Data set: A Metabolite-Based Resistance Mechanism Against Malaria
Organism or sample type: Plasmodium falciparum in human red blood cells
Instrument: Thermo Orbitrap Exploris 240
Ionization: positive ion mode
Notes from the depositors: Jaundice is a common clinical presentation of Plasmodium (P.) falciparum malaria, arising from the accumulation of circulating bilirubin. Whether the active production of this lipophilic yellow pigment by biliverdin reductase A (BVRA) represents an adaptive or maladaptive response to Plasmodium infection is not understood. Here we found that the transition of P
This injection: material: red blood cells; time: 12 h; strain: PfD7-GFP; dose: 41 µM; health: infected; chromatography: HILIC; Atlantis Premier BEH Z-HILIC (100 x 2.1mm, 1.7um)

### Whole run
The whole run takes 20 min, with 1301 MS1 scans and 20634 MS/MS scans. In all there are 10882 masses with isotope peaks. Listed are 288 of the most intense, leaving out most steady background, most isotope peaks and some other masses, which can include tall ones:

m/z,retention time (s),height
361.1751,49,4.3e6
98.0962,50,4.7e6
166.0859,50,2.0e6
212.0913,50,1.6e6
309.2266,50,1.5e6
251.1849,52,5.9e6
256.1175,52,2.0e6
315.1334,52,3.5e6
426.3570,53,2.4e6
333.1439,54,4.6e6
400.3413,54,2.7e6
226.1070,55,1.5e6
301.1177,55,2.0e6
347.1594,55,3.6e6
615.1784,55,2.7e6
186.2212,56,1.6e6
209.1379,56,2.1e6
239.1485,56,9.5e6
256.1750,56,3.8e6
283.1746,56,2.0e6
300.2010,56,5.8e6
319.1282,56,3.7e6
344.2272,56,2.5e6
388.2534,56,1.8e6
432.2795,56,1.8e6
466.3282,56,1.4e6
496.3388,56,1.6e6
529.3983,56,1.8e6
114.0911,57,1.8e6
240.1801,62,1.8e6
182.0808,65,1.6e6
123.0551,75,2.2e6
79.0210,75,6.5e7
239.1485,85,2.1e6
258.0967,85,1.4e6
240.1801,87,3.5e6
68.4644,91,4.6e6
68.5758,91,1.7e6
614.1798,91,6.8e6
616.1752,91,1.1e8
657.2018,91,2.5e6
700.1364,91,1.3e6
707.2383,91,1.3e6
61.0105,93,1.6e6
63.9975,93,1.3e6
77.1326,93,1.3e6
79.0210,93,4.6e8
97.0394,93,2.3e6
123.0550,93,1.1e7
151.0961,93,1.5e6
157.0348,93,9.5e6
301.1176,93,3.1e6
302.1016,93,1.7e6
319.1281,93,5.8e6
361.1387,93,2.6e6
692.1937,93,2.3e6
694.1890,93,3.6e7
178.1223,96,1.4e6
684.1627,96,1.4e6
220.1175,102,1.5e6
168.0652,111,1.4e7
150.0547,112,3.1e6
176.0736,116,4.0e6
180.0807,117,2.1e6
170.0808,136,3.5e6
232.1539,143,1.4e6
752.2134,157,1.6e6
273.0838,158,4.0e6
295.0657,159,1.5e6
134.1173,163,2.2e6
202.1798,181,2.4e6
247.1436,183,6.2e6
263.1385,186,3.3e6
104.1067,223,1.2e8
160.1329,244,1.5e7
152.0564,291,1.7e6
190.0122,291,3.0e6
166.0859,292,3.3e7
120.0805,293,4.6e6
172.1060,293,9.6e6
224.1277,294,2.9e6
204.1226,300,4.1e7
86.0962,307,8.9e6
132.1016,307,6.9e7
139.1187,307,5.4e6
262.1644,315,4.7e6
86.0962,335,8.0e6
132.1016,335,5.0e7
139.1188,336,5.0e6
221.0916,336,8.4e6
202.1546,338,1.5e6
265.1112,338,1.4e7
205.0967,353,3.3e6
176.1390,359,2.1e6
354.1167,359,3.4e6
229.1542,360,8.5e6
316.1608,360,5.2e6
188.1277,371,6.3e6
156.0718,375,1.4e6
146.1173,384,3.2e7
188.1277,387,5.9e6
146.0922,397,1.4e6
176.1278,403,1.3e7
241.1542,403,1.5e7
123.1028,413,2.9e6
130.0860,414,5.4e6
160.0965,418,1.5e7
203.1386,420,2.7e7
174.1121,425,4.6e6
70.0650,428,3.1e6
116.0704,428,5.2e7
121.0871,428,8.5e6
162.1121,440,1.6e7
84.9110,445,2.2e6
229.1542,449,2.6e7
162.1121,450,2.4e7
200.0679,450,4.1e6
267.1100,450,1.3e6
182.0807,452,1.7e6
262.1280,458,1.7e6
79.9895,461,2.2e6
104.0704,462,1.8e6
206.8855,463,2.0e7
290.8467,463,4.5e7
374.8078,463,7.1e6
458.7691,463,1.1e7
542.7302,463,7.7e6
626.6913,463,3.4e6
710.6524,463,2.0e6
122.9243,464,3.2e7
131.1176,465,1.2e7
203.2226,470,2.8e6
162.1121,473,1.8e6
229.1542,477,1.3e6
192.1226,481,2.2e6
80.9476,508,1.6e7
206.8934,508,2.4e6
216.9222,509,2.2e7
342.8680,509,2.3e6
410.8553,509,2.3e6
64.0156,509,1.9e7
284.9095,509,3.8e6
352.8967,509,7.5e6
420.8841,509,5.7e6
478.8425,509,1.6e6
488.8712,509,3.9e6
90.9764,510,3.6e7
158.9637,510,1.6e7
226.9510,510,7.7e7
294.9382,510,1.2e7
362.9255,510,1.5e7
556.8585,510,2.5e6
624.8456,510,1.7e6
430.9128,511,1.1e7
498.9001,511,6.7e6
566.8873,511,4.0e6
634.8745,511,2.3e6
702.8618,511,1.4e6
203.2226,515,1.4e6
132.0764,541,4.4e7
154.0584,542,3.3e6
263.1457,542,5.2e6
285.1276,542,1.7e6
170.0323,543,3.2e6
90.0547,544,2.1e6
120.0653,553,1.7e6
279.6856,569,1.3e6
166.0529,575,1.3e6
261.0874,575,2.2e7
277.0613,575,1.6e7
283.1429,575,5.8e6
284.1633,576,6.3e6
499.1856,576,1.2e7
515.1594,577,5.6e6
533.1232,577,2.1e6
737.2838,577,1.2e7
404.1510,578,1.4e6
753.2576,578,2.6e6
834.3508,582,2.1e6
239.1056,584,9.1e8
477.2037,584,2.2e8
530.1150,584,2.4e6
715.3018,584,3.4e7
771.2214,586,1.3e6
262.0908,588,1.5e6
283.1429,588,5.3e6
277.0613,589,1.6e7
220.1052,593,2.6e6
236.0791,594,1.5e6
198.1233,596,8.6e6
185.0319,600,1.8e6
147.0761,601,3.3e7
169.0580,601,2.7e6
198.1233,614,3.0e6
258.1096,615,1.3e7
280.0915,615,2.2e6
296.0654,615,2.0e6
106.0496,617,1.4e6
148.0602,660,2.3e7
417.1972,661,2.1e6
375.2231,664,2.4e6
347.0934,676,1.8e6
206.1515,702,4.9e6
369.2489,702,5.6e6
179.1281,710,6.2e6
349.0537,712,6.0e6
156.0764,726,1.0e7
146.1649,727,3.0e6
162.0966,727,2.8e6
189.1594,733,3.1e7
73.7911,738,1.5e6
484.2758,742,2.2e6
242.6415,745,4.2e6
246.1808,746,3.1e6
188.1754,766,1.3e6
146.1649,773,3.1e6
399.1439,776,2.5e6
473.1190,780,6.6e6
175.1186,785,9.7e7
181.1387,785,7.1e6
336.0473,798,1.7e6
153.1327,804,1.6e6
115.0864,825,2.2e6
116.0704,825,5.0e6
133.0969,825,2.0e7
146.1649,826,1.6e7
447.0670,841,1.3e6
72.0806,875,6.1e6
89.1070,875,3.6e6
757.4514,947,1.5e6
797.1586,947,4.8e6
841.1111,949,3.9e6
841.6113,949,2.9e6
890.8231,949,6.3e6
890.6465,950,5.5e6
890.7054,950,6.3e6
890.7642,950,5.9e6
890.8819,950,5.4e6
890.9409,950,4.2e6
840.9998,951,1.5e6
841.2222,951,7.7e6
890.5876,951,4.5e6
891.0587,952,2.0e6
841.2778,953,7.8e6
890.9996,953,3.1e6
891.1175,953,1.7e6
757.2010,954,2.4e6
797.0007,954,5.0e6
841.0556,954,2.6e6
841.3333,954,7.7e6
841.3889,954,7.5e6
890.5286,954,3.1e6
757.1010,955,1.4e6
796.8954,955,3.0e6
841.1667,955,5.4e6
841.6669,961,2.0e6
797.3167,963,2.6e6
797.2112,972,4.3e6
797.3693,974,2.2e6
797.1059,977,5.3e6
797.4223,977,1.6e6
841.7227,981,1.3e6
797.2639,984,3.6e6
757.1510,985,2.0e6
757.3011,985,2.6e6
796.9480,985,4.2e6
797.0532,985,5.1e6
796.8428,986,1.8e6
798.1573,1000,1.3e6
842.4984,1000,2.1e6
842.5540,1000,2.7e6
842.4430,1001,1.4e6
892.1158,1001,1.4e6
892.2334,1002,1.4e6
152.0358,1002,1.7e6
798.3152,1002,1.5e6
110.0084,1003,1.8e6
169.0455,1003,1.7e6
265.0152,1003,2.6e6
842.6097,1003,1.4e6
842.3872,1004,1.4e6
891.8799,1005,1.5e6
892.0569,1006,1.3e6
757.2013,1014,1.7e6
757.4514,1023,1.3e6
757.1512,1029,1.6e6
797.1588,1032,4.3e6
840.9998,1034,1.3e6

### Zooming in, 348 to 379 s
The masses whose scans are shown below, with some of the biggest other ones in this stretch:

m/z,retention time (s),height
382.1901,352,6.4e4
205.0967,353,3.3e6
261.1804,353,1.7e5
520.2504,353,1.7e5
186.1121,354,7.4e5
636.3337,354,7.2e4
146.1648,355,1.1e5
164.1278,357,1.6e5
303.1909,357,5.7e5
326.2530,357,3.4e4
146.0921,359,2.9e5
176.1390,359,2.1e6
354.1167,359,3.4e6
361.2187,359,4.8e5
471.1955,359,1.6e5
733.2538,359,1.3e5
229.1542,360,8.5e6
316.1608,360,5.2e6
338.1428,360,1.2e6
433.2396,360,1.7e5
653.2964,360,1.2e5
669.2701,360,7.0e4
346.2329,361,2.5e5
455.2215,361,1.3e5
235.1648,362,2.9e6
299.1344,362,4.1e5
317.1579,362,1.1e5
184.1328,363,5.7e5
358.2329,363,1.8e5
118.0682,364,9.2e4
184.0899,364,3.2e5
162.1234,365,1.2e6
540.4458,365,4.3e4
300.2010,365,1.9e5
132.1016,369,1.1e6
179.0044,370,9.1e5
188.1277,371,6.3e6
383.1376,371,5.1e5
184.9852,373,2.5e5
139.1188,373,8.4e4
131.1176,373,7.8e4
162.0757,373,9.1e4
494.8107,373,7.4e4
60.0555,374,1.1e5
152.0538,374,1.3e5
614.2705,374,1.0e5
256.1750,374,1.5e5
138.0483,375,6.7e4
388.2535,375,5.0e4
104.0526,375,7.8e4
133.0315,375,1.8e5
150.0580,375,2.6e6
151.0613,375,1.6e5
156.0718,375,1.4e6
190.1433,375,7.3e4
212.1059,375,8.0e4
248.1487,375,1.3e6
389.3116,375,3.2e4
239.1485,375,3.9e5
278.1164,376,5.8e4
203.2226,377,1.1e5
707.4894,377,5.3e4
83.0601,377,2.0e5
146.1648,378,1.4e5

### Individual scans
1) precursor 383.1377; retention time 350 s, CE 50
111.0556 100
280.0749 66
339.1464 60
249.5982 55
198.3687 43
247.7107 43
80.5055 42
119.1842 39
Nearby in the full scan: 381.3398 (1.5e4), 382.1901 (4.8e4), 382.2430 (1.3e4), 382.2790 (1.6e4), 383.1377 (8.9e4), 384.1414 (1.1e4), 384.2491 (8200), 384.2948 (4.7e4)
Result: Best ion formula, uncertain: C16H23N4O5S+.

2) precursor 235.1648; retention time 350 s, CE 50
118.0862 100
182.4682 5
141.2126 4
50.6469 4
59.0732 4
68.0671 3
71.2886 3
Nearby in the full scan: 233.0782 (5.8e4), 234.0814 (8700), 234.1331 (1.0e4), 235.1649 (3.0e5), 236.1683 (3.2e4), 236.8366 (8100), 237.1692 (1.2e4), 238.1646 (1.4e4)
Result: Ion formula C10H23N2O4+; adduct and structure open.
Peaks: 118.0862: C5H12NO2+

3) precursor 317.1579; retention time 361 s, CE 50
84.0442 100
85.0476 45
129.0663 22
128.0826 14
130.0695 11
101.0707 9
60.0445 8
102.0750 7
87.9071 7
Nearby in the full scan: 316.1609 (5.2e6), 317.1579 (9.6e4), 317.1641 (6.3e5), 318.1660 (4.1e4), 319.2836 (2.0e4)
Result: Low-mass fragments fit 101.0707 C4H9N2O+, 84.0442 C4H6NO+, 60.0445 C2H6NO+. The spectrum may be mixed.

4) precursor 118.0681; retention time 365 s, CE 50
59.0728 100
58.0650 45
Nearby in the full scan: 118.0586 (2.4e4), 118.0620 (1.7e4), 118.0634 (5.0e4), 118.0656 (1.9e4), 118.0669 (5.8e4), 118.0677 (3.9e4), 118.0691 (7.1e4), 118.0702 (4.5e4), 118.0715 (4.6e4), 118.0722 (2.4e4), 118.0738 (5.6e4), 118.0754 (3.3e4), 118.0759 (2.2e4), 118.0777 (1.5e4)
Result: Best ion formula, uncertain: C5H12NS+. The spectrum may be mixed.
Peaks: 58.0650: C3H8N+ (C2H4S lost)

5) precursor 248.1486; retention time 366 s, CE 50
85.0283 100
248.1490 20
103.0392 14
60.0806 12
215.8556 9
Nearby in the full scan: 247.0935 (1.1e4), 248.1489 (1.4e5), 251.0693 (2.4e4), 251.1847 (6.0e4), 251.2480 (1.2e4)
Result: Likely the lipid CAR 4:0;O (C11H21NO5, [M+H]+).
Peaks: 248.1490: C11H22NO5+ precursor; 103.0392: C4H7O3+; 85.0283: C4H5O2+; 60.0806: C3H10N+

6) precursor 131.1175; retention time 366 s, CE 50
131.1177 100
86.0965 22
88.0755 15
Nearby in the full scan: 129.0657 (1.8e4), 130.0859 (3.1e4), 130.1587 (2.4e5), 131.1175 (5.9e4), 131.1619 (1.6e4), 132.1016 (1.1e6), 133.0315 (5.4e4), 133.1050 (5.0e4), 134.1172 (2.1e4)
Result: C6H15N2O+; most likely C6H14N2O as [M+H]+. No structure assigned. A better scan would help confirm this.
Structure candidates for C6H14N2O [M+H]+, most likely first: isoleucinamide, CCC(C)C(N)C(N)=O: 0.09; 3-amino-N,2-dimethylbutanamide, CNC(=O)C(C)C(C)N: 0.04; CC(C)CC(N)C(N)=O: 0.03; other: 0.84
Peaks: 131.1177: C6H15N2O+ precursor; 88.0755: C4H10NO+ (C2H5N lost); 86.0965: C5H12N+ (CH3NO lost)

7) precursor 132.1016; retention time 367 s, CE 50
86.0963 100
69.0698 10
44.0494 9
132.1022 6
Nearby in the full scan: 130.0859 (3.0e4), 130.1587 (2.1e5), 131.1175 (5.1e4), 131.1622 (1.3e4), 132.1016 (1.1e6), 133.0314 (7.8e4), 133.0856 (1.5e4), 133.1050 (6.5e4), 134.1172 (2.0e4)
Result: [M+H]+ of C6H13NO2; probably Leucine, CC(C)CC(N)C(=O)O or a near isomer. Likely class: Carboxylic acids and derivatives.
Peaks: 132.1022: C6H14NO2+ precursor; 86.0963: C5H12N+ (CH2O2 lost); 69.0698: C5H9+ (CH5NO2 lost); 44.0494: C2H6N+ (C4H8O2 lost)

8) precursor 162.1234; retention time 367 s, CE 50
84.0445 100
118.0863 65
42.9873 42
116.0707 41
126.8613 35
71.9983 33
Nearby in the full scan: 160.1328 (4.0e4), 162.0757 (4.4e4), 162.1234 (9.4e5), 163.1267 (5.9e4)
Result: Best ion formula, uncertain: C6H16N3O2+.
Structure candidates for C6H15N3O2 [M+H]+, most likely first: 2-amino-5-(aminomethylamino)pentanoic acid, NCNCCCC(N)C(=O)O: 0.08; 2-amino-4-(2-aminoethylamino)butanoic acid, NCCNCCC(N)C(=O)O: 0.05; other: 0.87
Peaks: 118.0863: C5H12NO2+ (CH4N2 lost); 116.0707: C5H10NO2+ (CH6N2 lost); 84.0445: C4H6NO+

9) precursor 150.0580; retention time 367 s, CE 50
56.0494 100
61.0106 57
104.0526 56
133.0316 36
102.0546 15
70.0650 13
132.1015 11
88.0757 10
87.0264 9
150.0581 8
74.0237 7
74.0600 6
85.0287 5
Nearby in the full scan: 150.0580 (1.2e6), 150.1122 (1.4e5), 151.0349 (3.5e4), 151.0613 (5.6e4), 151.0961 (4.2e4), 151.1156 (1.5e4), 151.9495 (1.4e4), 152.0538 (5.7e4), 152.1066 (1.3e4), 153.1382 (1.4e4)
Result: C5H11NO2S, seen as [M+H]+. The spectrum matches Methionine, CSCCC(N)C(=O)O (MSI level 2).
Peaks: 150.0581: C5H12NO2S+ precursor; 133.0316: C5H9O2S+ (NH3 lost); 104.0526: C4H10NS+ (CH2O2 lost); 102.0546: C4H8NO2+ (CH4S lost); 87.0264: C4H7S+ (CH5NO2 lost); 85.0287: C4H5O2+; 74.0600: C3H8NO+ (C2H4OS lost); 74.0237: C2H4NO2+ (C3H8S lost); 61.0106: C2H5S+ (C3H7NO2 lost); 56.0494: C3H6N+ (C2H6O2S lost)

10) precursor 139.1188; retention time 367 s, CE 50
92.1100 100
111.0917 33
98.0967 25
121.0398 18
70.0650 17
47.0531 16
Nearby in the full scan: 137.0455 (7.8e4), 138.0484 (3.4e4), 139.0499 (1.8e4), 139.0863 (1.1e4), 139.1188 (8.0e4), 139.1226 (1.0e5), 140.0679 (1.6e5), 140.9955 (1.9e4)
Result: No confident match or formula. The spectrum may be mixed.

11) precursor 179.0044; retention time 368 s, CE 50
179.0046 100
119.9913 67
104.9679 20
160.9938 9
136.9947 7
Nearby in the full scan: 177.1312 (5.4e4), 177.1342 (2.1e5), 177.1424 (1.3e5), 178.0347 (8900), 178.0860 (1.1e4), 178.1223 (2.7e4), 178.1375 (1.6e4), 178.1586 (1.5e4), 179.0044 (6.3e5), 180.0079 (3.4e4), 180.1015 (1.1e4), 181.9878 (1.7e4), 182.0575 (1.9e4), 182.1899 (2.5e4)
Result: Likely inorganic or metal-containing ion. A better scan would help confirm this.

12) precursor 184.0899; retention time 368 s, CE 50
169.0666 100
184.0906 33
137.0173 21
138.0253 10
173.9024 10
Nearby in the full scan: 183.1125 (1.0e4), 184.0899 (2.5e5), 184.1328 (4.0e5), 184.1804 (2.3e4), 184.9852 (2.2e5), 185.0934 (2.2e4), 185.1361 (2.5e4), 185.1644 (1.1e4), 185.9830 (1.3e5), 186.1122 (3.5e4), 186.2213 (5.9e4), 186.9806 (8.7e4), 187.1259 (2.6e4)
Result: C8H14N3S+; most likely C8H13N3S as [M+H]+. No structure assigned. A better scan would help confirm this. The spectrum may be mixed.
Structure candidates for C8H13N3S [M+H]+, most likely first: 5-tert-butyl-3-methylsulfanyl-1,2,4-triazine, CSc1nncc(C(C)(C)C)n1: 0.07; 2-methylsulfanyl-5-propan-2-ylpyrimidin-4-amine, CSc1ncc(C(C)C)c(N)n1: 0.03; other: 0.90
Peaks: 184.0906: C8H14N3S+ precursor; 169.0666: C7H11N3S+•; 138.0253: C6H6N2S+•

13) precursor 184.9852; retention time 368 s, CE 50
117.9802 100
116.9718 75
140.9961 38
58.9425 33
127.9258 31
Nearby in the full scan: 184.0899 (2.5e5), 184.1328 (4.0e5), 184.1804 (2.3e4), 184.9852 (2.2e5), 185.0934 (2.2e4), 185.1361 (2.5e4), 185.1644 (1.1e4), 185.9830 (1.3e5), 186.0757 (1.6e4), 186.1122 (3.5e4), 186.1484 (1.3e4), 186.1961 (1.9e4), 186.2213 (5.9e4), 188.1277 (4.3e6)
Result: Likely inorganic or metal-containing ion.

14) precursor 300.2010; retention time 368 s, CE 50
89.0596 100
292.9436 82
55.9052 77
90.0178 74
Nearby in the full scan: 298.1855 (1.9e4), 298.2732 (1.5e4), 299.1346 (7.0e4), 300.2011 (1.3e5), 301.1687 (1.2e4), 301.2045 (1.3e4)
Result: Best ion formula, uncertain: C12H30NO7+.
Peaks: 89.0596: C4H9O2+

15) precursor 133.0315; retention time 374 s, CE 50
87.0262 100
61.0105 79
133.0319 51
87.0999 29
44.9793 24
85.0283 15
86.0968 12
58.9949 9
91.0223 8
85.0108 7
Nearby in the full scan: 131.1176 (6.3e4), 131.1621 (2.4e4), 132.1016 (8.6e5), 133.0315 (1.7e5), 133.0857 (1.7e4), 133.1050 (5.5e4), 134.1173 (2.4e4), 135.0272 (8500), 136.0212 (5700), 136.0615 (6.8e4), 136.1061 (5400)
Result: Elutes with scan 9, and the two masses fit one molecule, C5H11NO2S, as [M+H]+ there and [M+H-NH3]+ here. From this scan alone: Precursor loses CH2O2 to 87.0262, CH4S to 85.0283. Low-mass fragments fit 85.0283 C4H5O2+.

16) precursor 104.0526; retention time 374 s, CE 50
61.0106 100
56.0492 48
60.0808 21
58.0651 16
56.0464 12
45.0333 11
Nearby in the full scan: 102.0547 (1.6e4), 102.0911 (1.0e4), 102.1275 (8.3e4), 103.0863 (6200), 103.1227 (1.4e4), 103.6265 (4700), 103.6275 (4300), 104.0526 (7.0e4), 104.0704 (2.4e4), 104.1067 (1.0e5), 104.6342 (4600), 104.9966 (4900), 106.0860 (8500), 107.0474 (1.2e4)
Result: Comes out with scan 9, which has this ion among its fragments, so it may be a piece formed before the scan. Going by this scan only: C4H10NS+; most likely C4H9NS as [M+H]+. No structure assigned. The spectrum may be mixed.
Structure candidates for C4H9NS [M+H]+, most likely first: Thiomorpholine, C1CSCCN1: 0.31; CSCCC=N (in silico): 0.06; 2-methyl-1,3-thiazolidine, CC1NCCS1: 0.04; 1-methylsulfanylpropan-2-imine, CSCC(C)=N: 0.03; other: 0.56
Peaks: 61.0106: C2H5S+ (C2H5N lost); 60.0808: C3H10N+ (CS lost); 58.0651: C3H8N+ (CH2S lost); 56.0492: C3H6N+ (CH4S lost)

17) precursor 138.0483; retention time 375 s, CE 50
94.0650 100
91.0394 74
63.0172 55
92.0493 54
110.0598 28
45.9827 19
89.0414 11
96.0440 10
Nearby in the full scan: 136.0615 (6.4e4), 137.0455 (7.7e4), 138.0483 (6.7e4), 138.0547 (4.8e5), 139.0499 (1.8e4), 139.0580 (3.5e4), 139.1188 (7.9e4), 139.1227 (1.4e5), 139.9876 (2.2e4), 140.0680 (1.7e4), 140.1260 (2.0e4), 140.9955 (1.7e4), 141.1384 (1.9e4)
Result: Precursor loses C2H5NO2 to 63.0172. The spectrum may be mixed.

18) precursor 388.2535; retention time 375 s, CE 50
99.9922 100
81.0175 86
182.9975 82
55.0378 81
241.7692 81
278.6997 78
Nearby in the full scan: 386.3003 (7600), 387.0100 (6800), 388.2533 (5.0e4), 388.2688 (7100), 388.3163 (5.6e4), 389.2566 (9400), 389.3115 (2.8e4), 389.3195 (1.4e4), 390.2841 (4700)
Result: Best ion formula, uncertain: C16H38NO9+. A better scan would help confirm this. Much of the strong signal is not assigned to this ion. The spectrum may be mixed.

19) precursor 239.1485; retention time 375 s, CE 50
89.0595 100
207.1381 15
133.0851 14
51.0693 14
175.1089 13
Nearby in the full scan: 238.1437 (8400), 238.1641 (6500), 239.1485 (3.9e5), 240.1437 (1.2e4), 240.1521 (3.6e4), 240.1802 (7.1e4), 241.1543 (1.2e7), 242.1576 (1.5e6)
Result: Tentatively pentaethylene glycol, OCCOCCOCCOCCOCCO (C10H22O6, [M+H]+).
Structure candidates for C10H22O6 [M+H]+, most likely first: pentaethylene glycol, OCCOCCOCCOCCOCCO: 0.59; other: 0.41
Peaks: 133.0851: C6H13O3+; 89.0595: C4H9O2+

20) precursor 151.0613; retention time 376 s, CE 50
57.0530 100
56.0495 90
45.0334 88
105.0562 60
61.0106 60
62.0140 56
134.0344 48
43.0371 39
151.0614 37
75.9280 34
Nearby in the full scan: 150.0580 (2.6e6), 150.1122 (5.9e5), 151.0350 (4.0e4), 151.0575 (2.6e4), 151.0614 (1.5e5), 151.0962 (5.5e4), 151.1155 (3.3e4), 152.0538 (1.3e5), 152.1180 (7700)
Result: Ion formula C5H12NO2S+; adduct and structure open. The selected precursor is its M+1 isotope peak. The spectrum may be mixed.

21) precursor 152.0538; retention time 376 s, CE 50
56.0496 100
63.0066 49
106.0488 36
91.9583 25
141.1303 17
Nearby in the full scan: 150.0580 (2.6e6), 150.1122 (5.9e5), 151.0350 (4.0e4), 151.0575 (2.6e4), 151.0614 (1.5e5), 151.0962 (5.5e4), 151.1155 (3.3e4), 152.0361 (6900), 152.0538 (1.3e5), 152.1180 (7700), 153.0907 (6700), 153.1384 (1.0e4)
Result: Precursor loses CH2O2 to 106.0488.

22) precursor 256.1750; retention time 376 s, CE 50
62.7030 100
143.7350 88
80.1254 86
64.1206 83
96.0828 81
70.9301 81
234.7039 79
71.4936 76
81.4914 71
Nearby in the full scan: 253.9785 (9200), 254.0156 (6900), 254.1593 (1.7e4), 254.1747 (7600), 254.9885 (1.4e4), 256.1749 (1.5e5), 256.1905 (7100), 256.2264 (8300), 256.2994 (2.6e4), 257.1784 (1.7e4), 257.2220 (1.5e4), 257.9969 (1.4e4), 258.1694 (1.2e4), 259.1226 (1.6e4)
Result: Best ion formula, uncertain: C10H26NO6+. Another ion of the same compound would help confirm this. Much of the strong signal is not assigned to this ion.

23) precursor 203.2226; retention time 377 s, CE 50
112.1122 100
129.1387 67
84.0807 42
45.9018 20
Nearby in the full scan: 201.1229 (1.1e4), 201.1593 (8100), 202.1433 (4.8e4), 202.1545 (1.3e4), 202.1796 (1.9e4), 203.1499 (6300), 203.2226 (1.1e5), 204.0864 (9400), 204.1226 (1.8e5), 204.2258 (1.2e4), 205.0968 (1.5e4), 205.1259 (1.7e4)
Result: Ion formula C10H27N4+; adduct and structure open. Much of the strong signal is not assigned to this ion.

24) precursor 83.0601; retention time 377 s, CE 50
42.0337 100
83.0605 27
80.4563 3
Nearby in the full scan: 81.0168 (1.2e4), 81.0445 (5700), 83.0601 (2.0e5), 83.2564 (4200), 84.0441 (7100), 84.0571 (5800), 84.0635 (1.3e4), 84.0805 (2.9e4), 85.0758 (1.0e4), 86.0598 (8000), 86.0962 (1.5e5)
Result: Ion formula C4H7N2+; adduct and structure open. A better scan would help confirm this.
Peaks: 83.0605: C4H7N2+ precursor; 42.0337: C2H4N+ (C2H3N lost)

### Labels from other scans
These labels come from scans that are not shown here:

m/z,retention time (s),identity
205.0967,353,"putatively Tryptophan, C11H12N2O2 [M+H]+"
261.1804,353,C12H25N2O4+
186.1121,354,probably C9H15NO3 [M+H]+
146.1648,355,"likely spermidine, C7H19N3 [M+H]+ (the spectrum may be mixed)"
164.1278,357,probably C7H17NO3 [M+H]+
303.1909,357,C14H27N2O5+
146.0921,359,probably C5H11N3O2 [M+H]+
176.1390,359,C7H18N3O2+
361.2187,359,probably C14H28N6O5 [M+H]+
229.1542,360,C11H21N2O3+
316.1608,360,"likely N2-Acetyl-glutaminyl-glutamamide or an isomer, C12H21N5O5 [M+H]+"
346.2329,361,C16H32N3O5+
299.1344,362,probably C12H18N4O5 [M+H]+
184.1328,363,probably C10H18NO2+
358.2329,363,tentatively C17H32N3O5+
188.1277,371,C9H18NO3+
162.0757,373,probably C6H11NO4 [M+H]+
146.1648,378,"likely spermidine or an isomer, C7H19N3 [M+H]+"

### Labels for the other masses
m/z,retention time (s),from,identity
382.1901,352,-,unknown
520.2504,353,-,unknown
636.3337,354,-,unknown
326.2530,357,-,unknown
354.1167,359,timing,probably [M+K]+ of the molecule that gives 316.1608 (likely N2-Acetyl-glutaminyl-glutamamide or an isomer)
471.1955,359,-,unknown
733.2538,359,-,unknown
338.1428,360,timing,probably [M+Na]+ of the molecule that gives 316.1608 (likely N2-Acetyl-glutaminyl-glutamamide or an isomer)
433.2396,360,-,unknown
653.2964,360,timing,probably [2M+Na]+ of the molecule that gives 316.1608 (likely N2-Acetyl-glutaminyl-glutamamide or an isomer)
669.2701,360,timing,probably [2M+K]+ of the molecule that gives 316.1608 (likely N2-Acetyl-glutaminyl-glutamamide or an isomer)
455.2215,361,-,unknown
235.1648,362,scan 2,C10H23N2O4+
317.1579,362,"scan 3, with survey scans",probably an isotope peak of 316.1608
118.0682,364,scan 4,tentatively C5H12NS+ (the spectrum may be mixed)
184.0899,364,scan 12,probably C8H13N3S [M+H]+ (the spectrum may be mixed)
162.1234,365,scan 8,tentatively C6H16N3O2+
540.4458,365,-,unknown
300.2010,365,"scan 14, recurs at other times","tentatively C12H30NO7+ (perhaps background, or a peak's tail)"
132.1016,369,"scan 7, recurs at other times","likely Leucine or an isomer, C6H13NO2 [M+H]+ (perhaps background, or a peak's tail)"
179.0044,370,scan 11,probably an inorganic or metal-containing ion
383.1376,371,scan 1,tentatively C16H23N4O5S+
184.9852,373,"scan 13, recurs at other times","probably an inorganic or metal-containing ion (perhaps background, or a peak's tail)"
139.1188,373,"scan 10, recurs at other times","unknown (perhaps background, or a peak's tail)"
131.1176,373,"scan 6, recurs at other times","probably C6H14N2O [M+H]+ (perhaps background, or a peak's tail)"
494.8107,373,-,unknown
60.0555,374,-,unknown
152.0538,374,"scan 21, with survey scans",probably an isotope peak of 150.0580
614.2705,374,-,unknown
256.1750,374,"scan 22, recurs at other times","tentatively C10H26NO6+ (the spectrum may be mixed) (perhaps background, or a peak's tail)"
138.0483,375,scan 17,unknown
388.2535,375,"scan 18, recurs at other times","tentatively C16H38NO9+ (the spectrum may be mixed) (perhaps background, or a peak's tail)"
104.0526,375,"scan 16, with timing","C4H10NS+, probably an in-source fragment of the molecule that gives 150.0580 (putatively Methionine)"
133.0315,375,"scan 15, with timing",probably [M+H-NH3]+ of the molecule that gives 150.0580 (putatively Methionine)
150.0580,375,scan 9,"putatively Methionine, C5H11NO2S [M+H]+"
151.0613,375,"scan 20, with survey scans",probably an isotope peak of 150.0580
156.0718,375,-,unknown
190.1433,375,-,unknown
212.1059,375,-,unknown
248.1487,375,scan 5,"likely CAR 4:0;O, C11H21NO5 [M+H]+"
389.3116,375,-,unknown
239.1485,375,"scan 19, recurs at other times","tentatively pentaethylene glycol, C10H22O6 [M+H]+, usually a lab contaminant (perhaps background, or a peak's tail)"
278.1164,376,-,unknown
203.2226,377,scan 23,probably C10H27N4+ (the spectrum may be mixed)
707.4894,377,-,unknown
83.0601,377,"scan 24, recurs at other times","probably C4H7N2+ (perhaps background, or a peak's tail)"

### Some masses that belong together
- At 360 s, 5 masses probably come from one molecule, likely N2-Acetyl-glutaminyl-glutamamide or an isomer (C12H21N5O5): 316.1608 [M+H]+, 338.1428 [M+Na]+, 354.1167 [M+K]+, 653.2964 [2M+Na]+ and 669.2701 [2M+K]+.
- At 375 s, 3 masses probably come from one molecule, putatively Methionine (C5H11NO2S): 150.0580 [M+H]+, 133.0315 [M+H-NH3]+ and 104.0526 fragment.